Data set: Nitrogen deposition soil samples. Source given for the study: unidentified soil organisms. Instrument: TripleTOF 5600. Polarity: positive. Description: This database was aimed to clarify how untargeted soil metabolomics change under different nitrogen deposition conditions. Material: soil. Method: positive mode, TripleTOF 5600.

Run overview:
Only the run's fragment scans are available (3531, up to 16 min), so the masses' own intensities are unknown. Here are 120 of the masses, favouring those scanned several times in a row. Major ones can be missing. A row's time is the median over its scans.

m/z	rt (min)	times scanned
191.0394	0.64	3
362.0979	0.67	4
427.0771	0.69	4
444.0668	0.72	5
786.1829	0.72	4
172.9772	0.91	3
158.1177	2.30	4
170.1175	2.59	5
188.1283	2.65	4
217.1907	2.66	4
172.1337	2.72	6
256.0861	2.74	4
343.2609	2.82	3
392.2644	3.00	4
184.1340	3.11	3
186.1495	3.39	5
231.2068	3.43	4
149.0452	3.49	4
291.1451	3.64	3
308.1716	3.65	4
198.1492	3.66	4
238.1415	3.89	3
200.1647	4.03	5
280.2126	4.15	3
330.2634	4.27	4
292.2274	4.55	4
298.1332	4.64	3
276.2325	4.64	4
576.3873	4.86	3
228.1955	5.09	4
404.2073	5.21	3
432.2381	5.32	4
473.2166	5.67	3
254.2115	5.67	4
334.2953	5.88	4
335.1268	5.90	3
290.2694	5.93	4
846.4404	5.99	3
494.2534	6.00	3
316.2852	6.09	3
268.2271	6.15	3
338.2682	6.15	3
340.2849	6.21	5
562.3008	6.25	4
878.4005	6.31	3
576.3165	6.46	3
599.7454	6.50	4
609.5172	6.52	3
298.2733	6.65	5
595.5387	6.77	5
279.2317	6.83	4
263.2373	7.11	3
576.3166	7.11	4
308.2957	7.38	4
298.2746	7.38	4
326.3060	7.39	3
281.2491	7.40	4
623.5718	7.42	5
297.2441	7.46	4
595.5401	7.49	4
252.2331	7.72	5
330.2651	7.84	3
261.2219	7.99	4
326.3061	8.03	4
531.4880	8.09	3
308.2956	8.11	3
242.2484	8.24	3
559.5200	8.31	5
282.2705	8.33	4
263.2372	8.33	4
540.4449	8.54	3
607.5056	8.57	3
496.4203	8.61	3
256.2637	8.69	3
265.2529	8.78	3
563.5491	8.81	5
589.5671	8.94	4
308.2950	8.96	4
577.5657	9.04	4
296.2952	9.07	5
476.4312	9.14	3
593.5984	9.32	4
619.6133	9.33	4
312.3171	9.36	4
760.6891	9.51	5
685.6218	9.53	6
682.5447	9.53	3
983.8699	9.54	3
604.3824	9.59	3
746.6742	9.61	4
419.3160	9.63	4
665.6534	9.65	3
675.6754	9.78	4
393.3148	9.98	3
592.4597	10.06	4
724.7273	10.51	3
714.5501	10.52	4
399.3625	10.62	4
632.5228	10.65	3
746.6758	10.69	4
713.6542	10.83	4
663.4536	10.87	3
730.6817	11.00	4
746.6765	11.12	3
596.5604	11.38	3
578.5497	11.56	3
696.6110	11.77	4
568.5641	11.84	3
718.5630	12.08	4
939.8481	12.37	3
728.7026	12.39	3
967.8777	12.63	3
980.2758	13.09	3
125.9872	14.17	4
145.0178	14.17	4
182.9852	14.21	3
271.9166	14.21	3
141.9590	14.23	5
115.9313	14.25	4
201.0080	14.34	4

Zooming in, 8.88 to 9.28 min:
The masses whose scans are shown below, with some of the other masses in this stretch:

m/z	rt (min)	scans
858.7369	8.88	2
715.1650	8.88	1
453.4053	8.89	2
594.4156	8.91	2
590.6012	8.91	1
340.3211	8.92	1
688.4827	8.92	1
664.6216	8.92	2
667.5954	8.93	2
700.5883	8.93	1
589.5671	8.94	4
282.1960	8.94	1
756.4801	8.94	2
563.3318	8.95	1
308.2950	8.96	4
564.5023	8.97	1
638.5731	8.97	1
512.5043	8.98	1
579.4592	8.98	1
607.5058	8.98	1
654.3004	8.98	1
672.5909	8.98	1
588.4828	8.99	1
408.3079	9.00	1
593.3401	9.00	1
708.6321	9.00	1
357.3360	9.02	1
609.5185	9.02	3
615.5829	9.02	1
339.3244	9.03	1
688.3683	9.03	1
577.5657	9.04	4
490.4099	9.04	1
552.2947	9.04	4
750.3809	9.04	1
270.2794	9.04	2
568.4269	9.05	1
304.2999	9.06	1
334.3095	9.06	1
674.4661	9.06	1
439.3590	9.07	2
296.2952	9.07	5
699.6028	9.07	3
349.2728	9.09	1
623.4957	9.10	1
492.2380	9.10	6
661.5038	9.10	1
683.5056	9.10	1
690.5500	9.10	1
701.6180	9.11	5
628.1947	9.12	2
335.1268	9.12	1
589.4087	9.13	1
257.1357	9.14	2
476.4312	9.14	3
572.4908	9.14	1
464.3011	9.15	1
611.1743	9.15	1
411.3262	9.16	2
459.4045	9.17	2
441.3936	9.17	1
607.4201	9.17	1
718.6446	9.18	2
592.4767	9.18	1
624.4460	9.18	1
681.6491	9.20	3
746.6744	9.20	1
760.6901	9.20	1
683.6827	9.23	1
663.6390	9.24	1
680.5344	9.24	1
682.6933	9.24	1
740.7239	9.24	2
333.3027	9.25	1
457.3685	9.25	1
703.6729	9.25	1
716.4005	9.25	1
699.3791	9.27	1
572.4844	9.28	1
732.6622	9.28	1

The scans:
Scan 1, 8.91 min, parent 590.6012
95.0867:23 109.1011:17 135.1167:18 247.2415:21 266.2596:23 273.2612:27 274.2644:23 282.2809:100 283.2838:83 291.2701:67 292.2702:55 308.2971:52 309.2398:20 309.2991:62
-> Low-mass fragments fit 135.1167 C10H15+, 109.1011 C8H13+, 95.0867 C7H11+.

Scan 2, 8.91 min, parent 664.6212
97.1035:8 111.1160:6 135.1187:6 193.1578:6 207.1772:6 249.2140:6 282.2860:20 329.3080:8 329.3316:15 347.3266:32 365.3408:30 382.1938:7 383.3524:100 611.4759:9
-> Ion formula probably C42H82NO4+. A better scan would help confirm this. Confidence 0.75.
Fragment ions:
111.1160: C8H15+
193.1578: C13H21O+
365.3408: C24H45O2+
383.3524: C24H47O3+

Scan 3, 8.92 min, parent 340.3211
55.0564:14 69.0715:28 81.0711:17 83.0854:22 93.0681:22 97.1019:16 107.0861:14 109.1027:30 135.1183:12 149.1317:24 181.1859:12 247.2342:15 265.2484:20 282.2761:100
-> Low-mass fragments fit 135.1183 C10H15+, 109.1027 C8H13+, 107.0861 C8H11+, 97.1019 C7H13+, 83.0854 C6H11+, 81.0711 C6H9+.

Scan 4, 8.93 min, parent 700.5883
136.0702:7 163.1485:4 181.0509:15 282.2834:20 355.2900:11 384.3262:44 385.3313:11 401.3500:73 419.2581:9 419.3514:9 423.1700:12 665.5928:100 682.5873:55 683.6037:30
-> Ion formula probably C44H78NO5+. This ion alone may not settle the call.

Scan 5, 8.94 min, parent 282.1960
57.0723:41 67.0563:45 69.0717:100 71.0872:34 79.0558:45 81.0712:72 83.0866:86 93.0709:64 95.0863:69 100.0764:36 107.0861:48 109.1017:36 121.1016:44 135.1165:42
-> Low-mass fragments fit 121.1016 C9H13+, 109.1017 C8H13+, 107.0861 C8H11+, 95.0863 C7H11+, 93.0709 C7H9+, 83.0866 C6H11+, 81.0712 C6H9+.

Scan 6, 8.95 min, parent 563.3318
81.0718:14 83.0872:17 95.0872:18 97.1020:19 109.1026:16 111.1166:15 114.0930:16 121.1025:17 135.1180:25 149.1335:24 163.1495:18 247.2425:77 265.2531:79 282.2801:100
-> Low-mass fragments fit 163.1495 C12H19+, 149.1335 C11H17+, 135.1180 C10H15+, 121.1025 C9H13+, 111.1166 C8H15+, 109.1026 C8H13+, 97.1020 C7H13+.

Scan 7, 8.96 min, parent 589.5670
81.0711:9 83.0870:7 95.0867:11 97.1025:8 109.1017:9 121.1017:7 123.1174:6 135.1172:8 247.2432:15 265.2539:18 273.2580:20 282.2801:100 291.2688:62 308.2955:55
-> Ion formula probably C38H73N2O2+. Confidence 0.71.
Fragment ions:
81.0711: C6H9+
83.0870: C6H11+
95.0867: C7H11+
97.1025: C7H13+
109.1017: C8H13+
121.1017: C9H13+
123.1174: C9H15+
135.1172: C10H15+
247.2432: C18H31+
265.2539: C18H33O+
273.2580: C20H33+
282.2801: C18H36NO+
291.2688: C20H35O+
308.2955: C20H38NO+

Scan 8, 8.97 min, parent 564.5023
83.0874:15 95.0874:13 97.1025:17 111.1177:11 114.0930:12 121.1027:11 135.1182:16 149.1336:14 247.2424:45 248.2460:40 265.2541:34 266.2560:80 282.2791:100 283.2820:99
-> Low-mass fragments fit 149.1336 C11H17+, 135.1182 C10H15+, 121.1027 C9H13+, 111.1177 C8H15+, 97.1025 C7H13+.

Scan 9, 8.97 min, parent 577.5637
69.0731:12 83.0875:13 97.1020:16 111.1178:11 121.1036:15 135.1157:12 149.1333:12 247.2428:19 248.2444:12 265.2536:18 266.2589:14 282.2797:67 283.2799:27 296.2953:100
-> Low-mass fragments fit 149.1333 C11H17+, 111.1178 C8H15+, 97.1020 C7H13+.

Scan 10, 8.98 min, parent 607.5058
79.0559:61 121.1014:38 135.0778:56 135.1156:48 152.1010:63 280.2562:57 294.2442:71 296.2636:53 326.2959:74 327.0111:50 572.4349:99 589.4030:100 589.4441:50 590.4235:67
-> Ion formula probably C36H67N2O5+.

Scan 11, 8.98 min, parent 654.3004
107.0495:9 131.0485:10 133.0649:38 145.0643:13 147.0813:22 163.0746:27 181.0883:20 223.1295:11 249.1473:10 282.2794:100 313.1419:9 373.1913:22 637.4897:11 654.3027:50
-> Not annotated.

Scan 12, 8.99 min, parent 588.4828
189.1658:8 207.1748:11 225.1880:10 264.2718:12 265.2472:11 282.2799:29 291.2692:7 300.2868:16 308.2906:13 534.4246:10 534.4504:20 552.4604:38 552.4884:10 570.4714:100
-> C33H66NO7+; most likely C33H65NO7 as [M+H]+. No structure assigned. A better scan would help confirm this. Confidence 0.91.
Fragment ions:
207.1748: C14H23O+
282.2799: C18H36NO+
291.2692: C20H35O+
552.4604: C33H62NO5+
570.4714: C33H64NO6+

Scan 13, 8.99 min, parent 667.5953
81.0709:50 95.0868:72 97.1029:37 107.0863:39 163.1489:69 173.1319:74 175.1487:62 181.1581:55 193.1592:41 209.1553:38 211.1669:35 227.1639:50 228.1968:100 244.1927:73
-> Low-mass fragments fit 163.1489 C12H19+, 107.0863 C8H11+, 95.0868 C7H11+, 81.0709 C6H9+. Ranked ion formulas (unconfirmed): C40H79N2O5+ 0.14.

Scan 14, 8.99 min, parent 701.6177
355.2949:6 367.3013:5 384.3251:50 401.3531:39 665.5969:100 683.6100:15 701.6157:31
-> Tentatively CCCCCCC(O)CCCCCCCCCCC(=O)NCc1cccc(CNC(=O)CCCCCCCCCCC(O)CCCCCC)c1 or a related isomer (C44H80N2O4, [M+H]+). Confidence 0.55. Likely class: Fatty Acyls.
Fragment ions:
355.2949: C20H39N2O3+
367.3013: C26H39O+
384.3251: C26H42NO+
401.3531: C26H45N2O+
665.5969: C44H77N2O2+
683.6100: C44H79N2O3+
701.6157: C44H81N2O4+ (precursor)

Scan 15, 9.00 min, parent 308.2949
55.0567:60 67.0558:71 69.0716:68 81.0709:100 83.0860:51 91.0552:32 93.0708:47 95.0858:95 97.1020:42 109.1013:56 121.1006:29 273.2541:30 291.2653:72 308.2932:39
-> C20H38NO+; most likely C20H37NO as [M+H]+. No structure assigned. Confidence 0.75.
Fragment ions:
81.0709: C6H9+
83.0860: C6H11+
91.0552: C7H7+
93.0708: C7H9+
95.0858: C7H11+
97.1020: C7H13+
109.1013: C8H13+
121.1006: C9H13+
308.2932: C20H38NO+ (precursor)

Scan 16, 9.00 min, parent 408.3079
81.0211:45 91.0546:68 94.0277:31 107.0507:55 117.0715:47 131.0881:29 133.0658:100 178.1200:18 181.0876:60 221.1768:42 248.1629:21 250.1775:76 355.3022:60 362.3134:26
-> Low-mass fragments fit 107.0507 C7H7O+, 91.0546 C7H7+. Often a marker: 91.0546 (benzyl or tropylium); isomers are possible.

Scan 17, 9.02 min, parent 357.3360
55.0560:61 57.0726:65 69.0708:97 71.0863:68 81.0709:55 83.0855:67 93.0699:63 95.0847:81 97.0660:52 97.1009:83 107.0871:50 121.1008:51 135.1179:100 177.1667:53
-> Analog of 16-hydroxypalmitic acid (O=C(O)CCCCCCCCCCCCCCCO); mass difference +84.0939, +C6H12. Ion C22H45O3+, neutral C22H44O3. Probably C6H12 more (longer chain); the site is not known. The link is tentative.
Fragment ions:
69.0708: C5H9+
71.0863: C5H11+
81.0709: C6H9+
83.0855: C6H11+
93.0699: C7H9+
95.0847: C7H11+
97.0660: C6H9O+
97.1009: C7H13+
107.0871: C8H11+
121.1008: C9H13+
135.1179: C10H15+

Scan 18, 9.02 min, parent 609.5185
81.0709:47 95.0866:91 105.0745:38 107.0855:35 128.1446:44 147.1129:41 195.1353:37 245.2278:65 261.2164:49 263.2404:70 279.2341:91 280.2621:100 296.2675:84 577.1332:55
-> Low-mass fragments fit 128.1446 C8H18N+, 107.0855 C8H11+, 95.0866 C7H11+, 81.0709 C6H9+.

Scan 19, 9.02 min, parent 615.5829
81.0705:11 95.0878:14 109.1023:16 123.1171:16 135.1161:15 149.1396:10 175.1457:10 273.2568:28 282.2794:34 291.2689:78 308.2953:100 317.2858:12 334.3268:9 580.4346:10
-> Elutes with scan 15, and together they fit one molecule, C20H37NO, as [M+H]+ there and [2M+H]+ here. Going by this scan only: Possibly a dimer of the ion at 308.2953. Ranked ion formulas (unconfirmed): C40H75N2O2+ 0.74. If C40H75N2O2+: assigned ions: 317.2858 C22H37O+, 308.2953 C20H38NO+, 291.2689 C20H35O+, 282.2794 C18H36NO+, 273.2568 C20H33+, 175.1457 C8H19N2O2+, 135.1161 C10H15+, 123.1171 C9H15+, 109.1023 C8H13+, 81.0705 C6H9+.

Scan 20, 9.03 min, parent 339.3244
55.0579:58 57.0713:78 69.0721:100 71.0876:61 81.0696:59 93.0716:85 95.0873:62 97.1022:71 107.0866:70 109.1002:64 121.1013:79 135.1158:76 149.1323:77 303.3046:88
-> Ion formula C22H43O2+; adduct and structure open. A better scan would help confirm this.

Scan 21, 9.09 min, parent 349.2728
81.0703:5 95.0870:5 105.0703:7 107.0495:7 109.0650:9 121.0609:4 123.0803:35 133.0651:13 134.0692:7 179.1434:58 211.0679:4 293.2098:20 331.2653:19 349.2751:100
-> Ion formula probably C22H37O3+. Confidence 0.77.
Fragment ions:
81.0703: C6H9+
95.0870: C7H11+
105.0703: C8H9+
107.0495: C7H7O+
109.0650: C7H9O+
123.0803: C8H11O+
133.0651: C9H9O+
179.1434: C12H19O+
293.2098: C18H29O3+
331.2653: C22H35O2+
349.2751: C22H37O3+ (precursor)

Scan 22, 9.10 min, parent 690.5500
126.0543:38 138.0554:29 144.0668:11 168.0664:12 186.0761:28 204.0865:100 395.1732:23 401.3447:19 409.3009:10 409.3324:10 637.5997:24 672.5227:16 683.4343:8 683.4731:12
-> Unknown.

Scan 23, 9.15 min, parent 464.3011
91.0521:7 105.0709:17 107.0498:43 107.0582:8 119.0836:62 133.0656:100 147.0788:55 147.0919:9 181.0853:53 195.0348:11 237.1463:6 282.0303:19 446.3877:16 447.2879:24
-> Low-mass fragments fit 147.0919 C9H11N2+, 105.0709 C8H9+.

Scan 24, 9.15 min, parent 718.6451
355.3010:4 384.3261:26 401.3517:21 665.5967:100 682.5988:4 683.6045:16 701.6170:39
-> C44H84N3O4+; most likely C44H80N2O4 as [M+NH4]+. No structure assigned. Confidence 0.72.
Fragment ions:
401.3517: C26H45N2O+
665.5967: C44H77N2O2+
701.6170: C44H81N2O4+

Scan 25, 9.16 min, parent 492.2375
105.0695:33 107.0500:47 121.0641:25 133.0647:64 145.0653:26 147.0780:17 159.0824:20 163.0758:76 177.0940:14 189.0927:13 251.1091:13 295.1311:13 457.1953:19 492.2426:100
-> C29H34NO6+; most likely C29H30O6 as [M+NH4]+. No structure assigned. Confidence 0.94.
Fragment ions:
105.0695: C8H9+
107.0500: C7H7O+
121.0641: C8H9O+
133.0647: C9H9O+
145.0653: C10H9O+
163.0758: C10H11O2+
189.0927: C12H13O2+
251.1091: C17H15O2+
492.2426: C29H34NO6+ (precursor)
Chance of each structure for C29H30O6 [M+NH4]+:
c1ccc(OCC2CO2)c(Cc2cccc(Cc3ccccc3OCC3CO3)c2OCC2CO2)c1 0.09
CC(c1ccc(OCC2CO2)cc1)(c1ccc(OCC2CO2)cc1)c1ccc(OCC2CO2)cc1 0.06
c1cc(OCC2CO2)ccc1Cc1ccc(Cc2ccc(OCC3CO3)cc2)c(OCC2CO2)c1 0.04
not listed 0.81

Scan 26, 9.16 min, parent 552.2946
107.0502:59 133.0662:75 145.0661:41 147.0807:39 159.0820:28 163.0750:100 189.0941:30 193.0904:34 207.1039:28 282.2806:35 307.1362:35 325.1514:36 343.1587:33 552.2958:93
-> Ion formula probably C32H42NO7+. Confidence 0.80.
Fragment ions:
107.0502: C7H7O+
133.0662: C9H9O+
145.0661: C10H9O+
147.0807: C10H11O+
159.0820: C11H11O+
163.0750: C10H11O2+
193.0904: C14H11N+•
207.1039: C15H13N+•
325.1514: C16H23NO6+•
343.1587: C23H21NO2+•
552.2958: C32H42NO7+ (precursor)

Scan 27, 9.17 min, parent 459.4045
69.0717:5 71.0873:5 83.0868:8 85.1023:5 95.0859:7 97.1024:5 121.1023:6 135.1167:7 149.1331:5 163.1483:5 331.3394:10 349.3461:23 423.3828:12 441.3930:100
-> Probably MG 24:0;O, C27H54O5, as [M+H]+. Confidence 0.70.
Fragment ions:
83.0868: C6H11+
85.1023: C6H13+
95.0859: C7H11+
97.1024: C7H13+
121.1023: C9H13+
135.1167: C10H15+
149.1331: C11H17+
163.1483: C12H19+
331.3394: C24H43+
349.3461: C24H45O+
423.3828: C27H51O3+
441.3930: C27H53O4+

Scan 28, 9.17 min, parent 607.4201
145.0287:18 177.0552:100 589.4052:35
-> C35H59O8+; most likely C35H58O8 as [M+H]+. No structure assigned. Confidence 1.00. Likely class: Cinnamic acids and derivatives.
Fragment ions:
145.0287: C9H5O2+
177.0552: C10H9O3+
Chance of each structure for C35H58O8 [M+H]+:
COc1cc(C=CC(=O)OCC(O)COC(=O)CCCCCCCCCCCCCCCCCCCCCO)ccc1O (in silico) 0.13
COc1cc(C=CC(=O)OCCCCCCCCCCCCCCCCCCCCCC(=O)OCC(O)CO)ccc1O (in silico) 0.09
not listed 0.78

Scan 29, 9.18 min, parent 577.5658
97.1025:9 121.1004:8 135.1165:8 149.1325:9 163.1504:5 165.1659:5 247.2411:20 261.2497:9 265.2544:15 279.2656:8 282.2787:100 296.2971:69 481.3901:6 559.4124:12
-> Ion formula probably C37H73N2O2+. Confidence 0.54.
Fragment ions:
97.1025: C7H13+
121.1004: C9H13+
135.1165: C10H15+
149.1325: C11H17+
247.2411: C18H31+
265.2544: C18H33O+
282.2787: C18H36NO+
296.2971: C19H38NO+

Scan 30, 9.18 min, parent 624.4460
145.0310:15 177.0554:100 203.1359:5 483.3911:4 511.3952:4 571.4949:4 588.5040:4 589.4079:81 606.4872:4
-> Comes out with scan 28, and together they fit one molecule, C35H58O8, as [M+H]+ there and [M+NH4]+ here. That would make the ion C35H62NO8+.
Fragment ions:
177.0554: C10H9O3+
589.4079: C35H57O7+

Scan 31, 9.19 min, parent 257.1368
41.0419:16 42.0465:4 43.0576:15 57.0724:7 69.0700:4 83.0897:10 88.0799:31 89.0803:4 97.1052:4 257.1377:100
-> Ion formula probably C11H22NaO5+. This ion alone may not settle the call.

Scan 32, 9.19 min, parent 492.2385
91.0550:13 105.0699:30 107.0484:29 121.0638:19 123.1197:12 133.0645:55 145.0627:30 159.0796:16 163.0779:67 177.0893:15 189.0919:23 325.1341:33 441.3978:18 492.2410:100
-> Ion formula C29H34NO6+; adduct and structure open. Confidence 0.99.
Fragment ions:
91.0550: C7H7+
105.0699: C8H9+
107.0484: C7H7O+
121.0638: C8H9O+
133.0645: C9H9O+
159.0796: C11H11O+
189.0919: C12H13O2+
325.1341: C19H19NO4+•
492.2410: C29H34NO6+ (precursor)

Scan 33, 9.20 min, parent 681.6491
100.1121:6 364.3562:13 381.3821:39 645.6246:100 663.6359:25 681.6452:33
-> Neutral losses: H2O to 663.6359. Low-mass fragments fit 100.1121 C6H14N+.

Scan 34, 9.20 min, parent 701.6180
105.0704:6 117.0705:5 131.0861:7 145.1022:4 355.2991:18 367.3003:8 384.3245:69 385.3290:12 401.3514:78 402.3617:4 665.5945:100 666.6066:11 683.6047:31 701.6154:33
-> Tentatively CCCCCCC(O)CCCCCCCCCCC(=O)NCc1cccc(CNC(=O)CCCCCCCCCCC(O)CCCCCC)c1 or a related isomer (C44H80N2O4, [M+H]+). Confidence 0.55. Likely class: Fatty Acyls.
Fragment ions:
105.0704: C8H9+
117.0705: C9H9+
131.0861: C10H11+
145.1022: C11H13+
367.3003: C26H39O+
665.5945: C44H77N2O2+
666.6066: C44H78N2O2+•
701.6154: C44H81N2O4+ (precursor)

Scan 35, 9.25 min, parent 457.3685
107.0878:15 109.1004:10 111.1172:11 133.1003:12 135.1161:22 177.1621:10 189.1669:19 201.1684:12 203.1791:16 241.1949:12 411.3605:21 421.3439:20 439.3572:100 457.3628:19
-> Ion formula C30H49O3+; adduct and structure open. Confidence 1.00. Likely class: Prenol lipids.
Fragment ions:
109.1004: C8H13+
111.1172: C8H15+
133.1003: C10H13+
135.1161: C10H15+
203.1791: C15H23+
241.1949: C18H25+
411.3605: C29H47O+
439.3572: C30H47O2+

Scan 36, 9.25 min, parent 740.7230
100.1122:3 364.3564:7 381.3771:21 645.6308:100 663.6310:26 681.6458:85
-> Ranked ion formulas (unconfirmed): C50H94NO2+ 0.23.

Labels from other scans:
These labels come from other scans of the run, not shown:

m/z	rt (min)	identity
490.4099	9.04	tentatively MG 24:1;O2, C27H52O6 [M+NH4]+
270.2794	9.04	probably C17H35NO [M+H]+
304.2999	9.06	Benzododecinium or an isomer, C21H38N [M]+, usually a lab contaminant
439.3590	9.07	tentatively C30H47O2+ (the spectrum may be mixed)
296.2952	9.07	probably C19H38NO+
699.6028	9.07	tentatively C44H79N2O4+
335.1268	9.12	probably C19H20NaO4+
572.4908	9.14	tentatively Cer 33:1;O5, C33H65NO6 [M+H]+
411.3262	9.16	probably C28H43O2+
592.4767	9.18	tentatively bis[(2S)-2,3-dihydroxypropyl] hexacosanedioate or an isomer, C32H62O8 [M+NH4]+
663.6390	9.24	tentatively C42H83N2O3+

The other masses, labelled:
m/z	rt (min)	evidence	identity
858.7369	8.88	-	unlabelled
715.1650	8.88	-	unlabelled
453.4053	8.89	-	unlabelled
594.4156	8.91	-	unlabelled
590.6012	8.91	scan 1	unlabelled
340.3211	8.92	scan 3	unlabelled
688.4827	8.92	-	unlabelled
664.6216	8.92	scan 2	tentatively C42H82NO4+
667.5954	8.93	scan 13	unlabelled
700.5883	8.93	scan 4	tentatively C44H78NO5+
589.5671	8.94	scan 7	tentatively C38H73N2O2+
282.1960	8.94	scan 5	unlabelled
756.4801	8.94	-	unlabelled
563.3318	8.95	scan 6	unlabelled
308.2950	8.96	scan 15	probably C20H37NO [M+H]+
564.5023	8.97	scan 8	unlabelled
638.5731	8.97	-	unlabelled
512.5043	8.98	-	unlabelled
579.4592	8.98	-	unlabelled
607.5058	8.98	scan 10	tentatively C36H67N2O5+
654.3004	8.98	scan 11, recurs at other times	unlabelled (perhaps background, or a peak's tail)
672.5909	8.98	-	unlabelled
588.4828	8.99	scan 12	probably C33H65NO7 [M+H]+
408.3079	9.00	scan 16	unlabelled
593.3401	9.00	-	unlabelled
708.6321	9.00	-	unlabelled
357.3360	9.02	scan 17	C22H45O3+
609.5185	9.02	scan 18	unlabelled
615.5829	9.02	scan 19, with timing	probably [2M+H]+ of the molecule that gives 308.2950 (C20H37NO)
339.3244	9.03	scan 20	probably C22H43O2+
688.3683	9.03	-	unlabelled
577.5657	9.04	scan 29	tentatively C37H73N2O2+
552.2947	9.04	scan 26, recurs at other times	tentatively C32H42NO7+ (perhaps background, or a peak's tail)
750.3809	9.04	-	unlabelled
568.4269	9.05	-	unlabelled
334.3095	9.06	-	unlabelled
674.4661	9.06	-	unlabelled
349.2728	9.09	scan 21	tentatively C22H37O3+
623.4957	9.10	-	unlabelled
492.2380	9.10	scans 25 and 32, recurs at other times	probably C29H30O6 [M+NH4]+ (perhaps background, or a peak's tail)
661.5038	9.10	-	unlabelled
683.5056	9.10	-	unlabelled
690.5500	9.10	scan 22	unlabelled
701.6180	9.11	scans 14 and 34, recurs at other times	tentatively CCCCCCC(O)CCCCCCCCCCC(=O)NCc1cccc(CNC(=O)CCCCCCCCCCC(O)CCCCCC)c1 or an isomer, C44H80N2O4 [M+H]+, usually a lab contaminant (perhaps background, or a peak's tail)
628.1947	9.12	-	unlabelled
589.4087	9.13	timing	probably [M+H-H2O]+ of the molecule that gives 607.4201 (C35H58O8)
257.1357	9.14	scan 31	tentatively C11H22NaO5+
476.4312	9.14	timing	probably [M+NH4]+ of the molecule that gives 459.4045 (likely MG 24:0;O)
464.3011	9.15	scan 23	unlabelled
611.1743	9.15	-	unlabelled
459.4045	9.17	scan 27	likely MG 24:0;O, C27H54O5 [M+H]+
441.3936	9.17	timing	probably [M+H-H2O]+ of the molecule that gives 459.4045 (likely MG 24:0;O)
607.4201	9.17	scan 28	probably C35H58O8 [M+H]+
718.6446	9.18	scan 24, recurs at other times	probably C44H80N2O4 [M+NH4]+ (perhaps background, or a peak's tail)
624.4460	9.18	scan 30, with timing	probably [M+NH4]+ of the molecule that gives 607.4201 (C35H58O8)
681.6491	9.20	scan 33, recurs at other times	unlabelled (perhaps background, or a peak's tail)
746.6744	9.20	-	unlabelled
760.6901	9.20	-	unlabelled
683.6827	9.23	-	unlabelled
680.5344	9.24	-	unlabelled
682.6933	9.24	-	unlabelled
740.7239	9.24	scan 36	unlabelled
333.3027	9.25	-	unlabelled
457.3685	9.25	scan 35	C30H49O3+
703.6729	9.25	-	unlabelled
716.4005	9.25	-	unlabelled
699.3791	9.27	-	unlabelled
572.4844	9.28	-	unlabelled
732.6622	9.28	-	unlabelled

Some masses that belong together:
- At 8.96 min, 2 masses probably come from one molecule, C20H37NO: 308.2950 [M+H]+ and 615.5829 [2M+H]+.
- At 9.17 min, 3 masses probably come from one molecule, likely MG 24:0;O (C27H54O5): 459.4045 [M+H]+, 476.4312 [M+NH4]+ and 441.3936 [M+H-H2O]+.
- At 9.17 min, 3 masses probably come from one molecule, C35H58O8: 607.4201 [M+H]+, 624.4460 [M+NH4]+ and 589.4087 [M+H-H2O]+.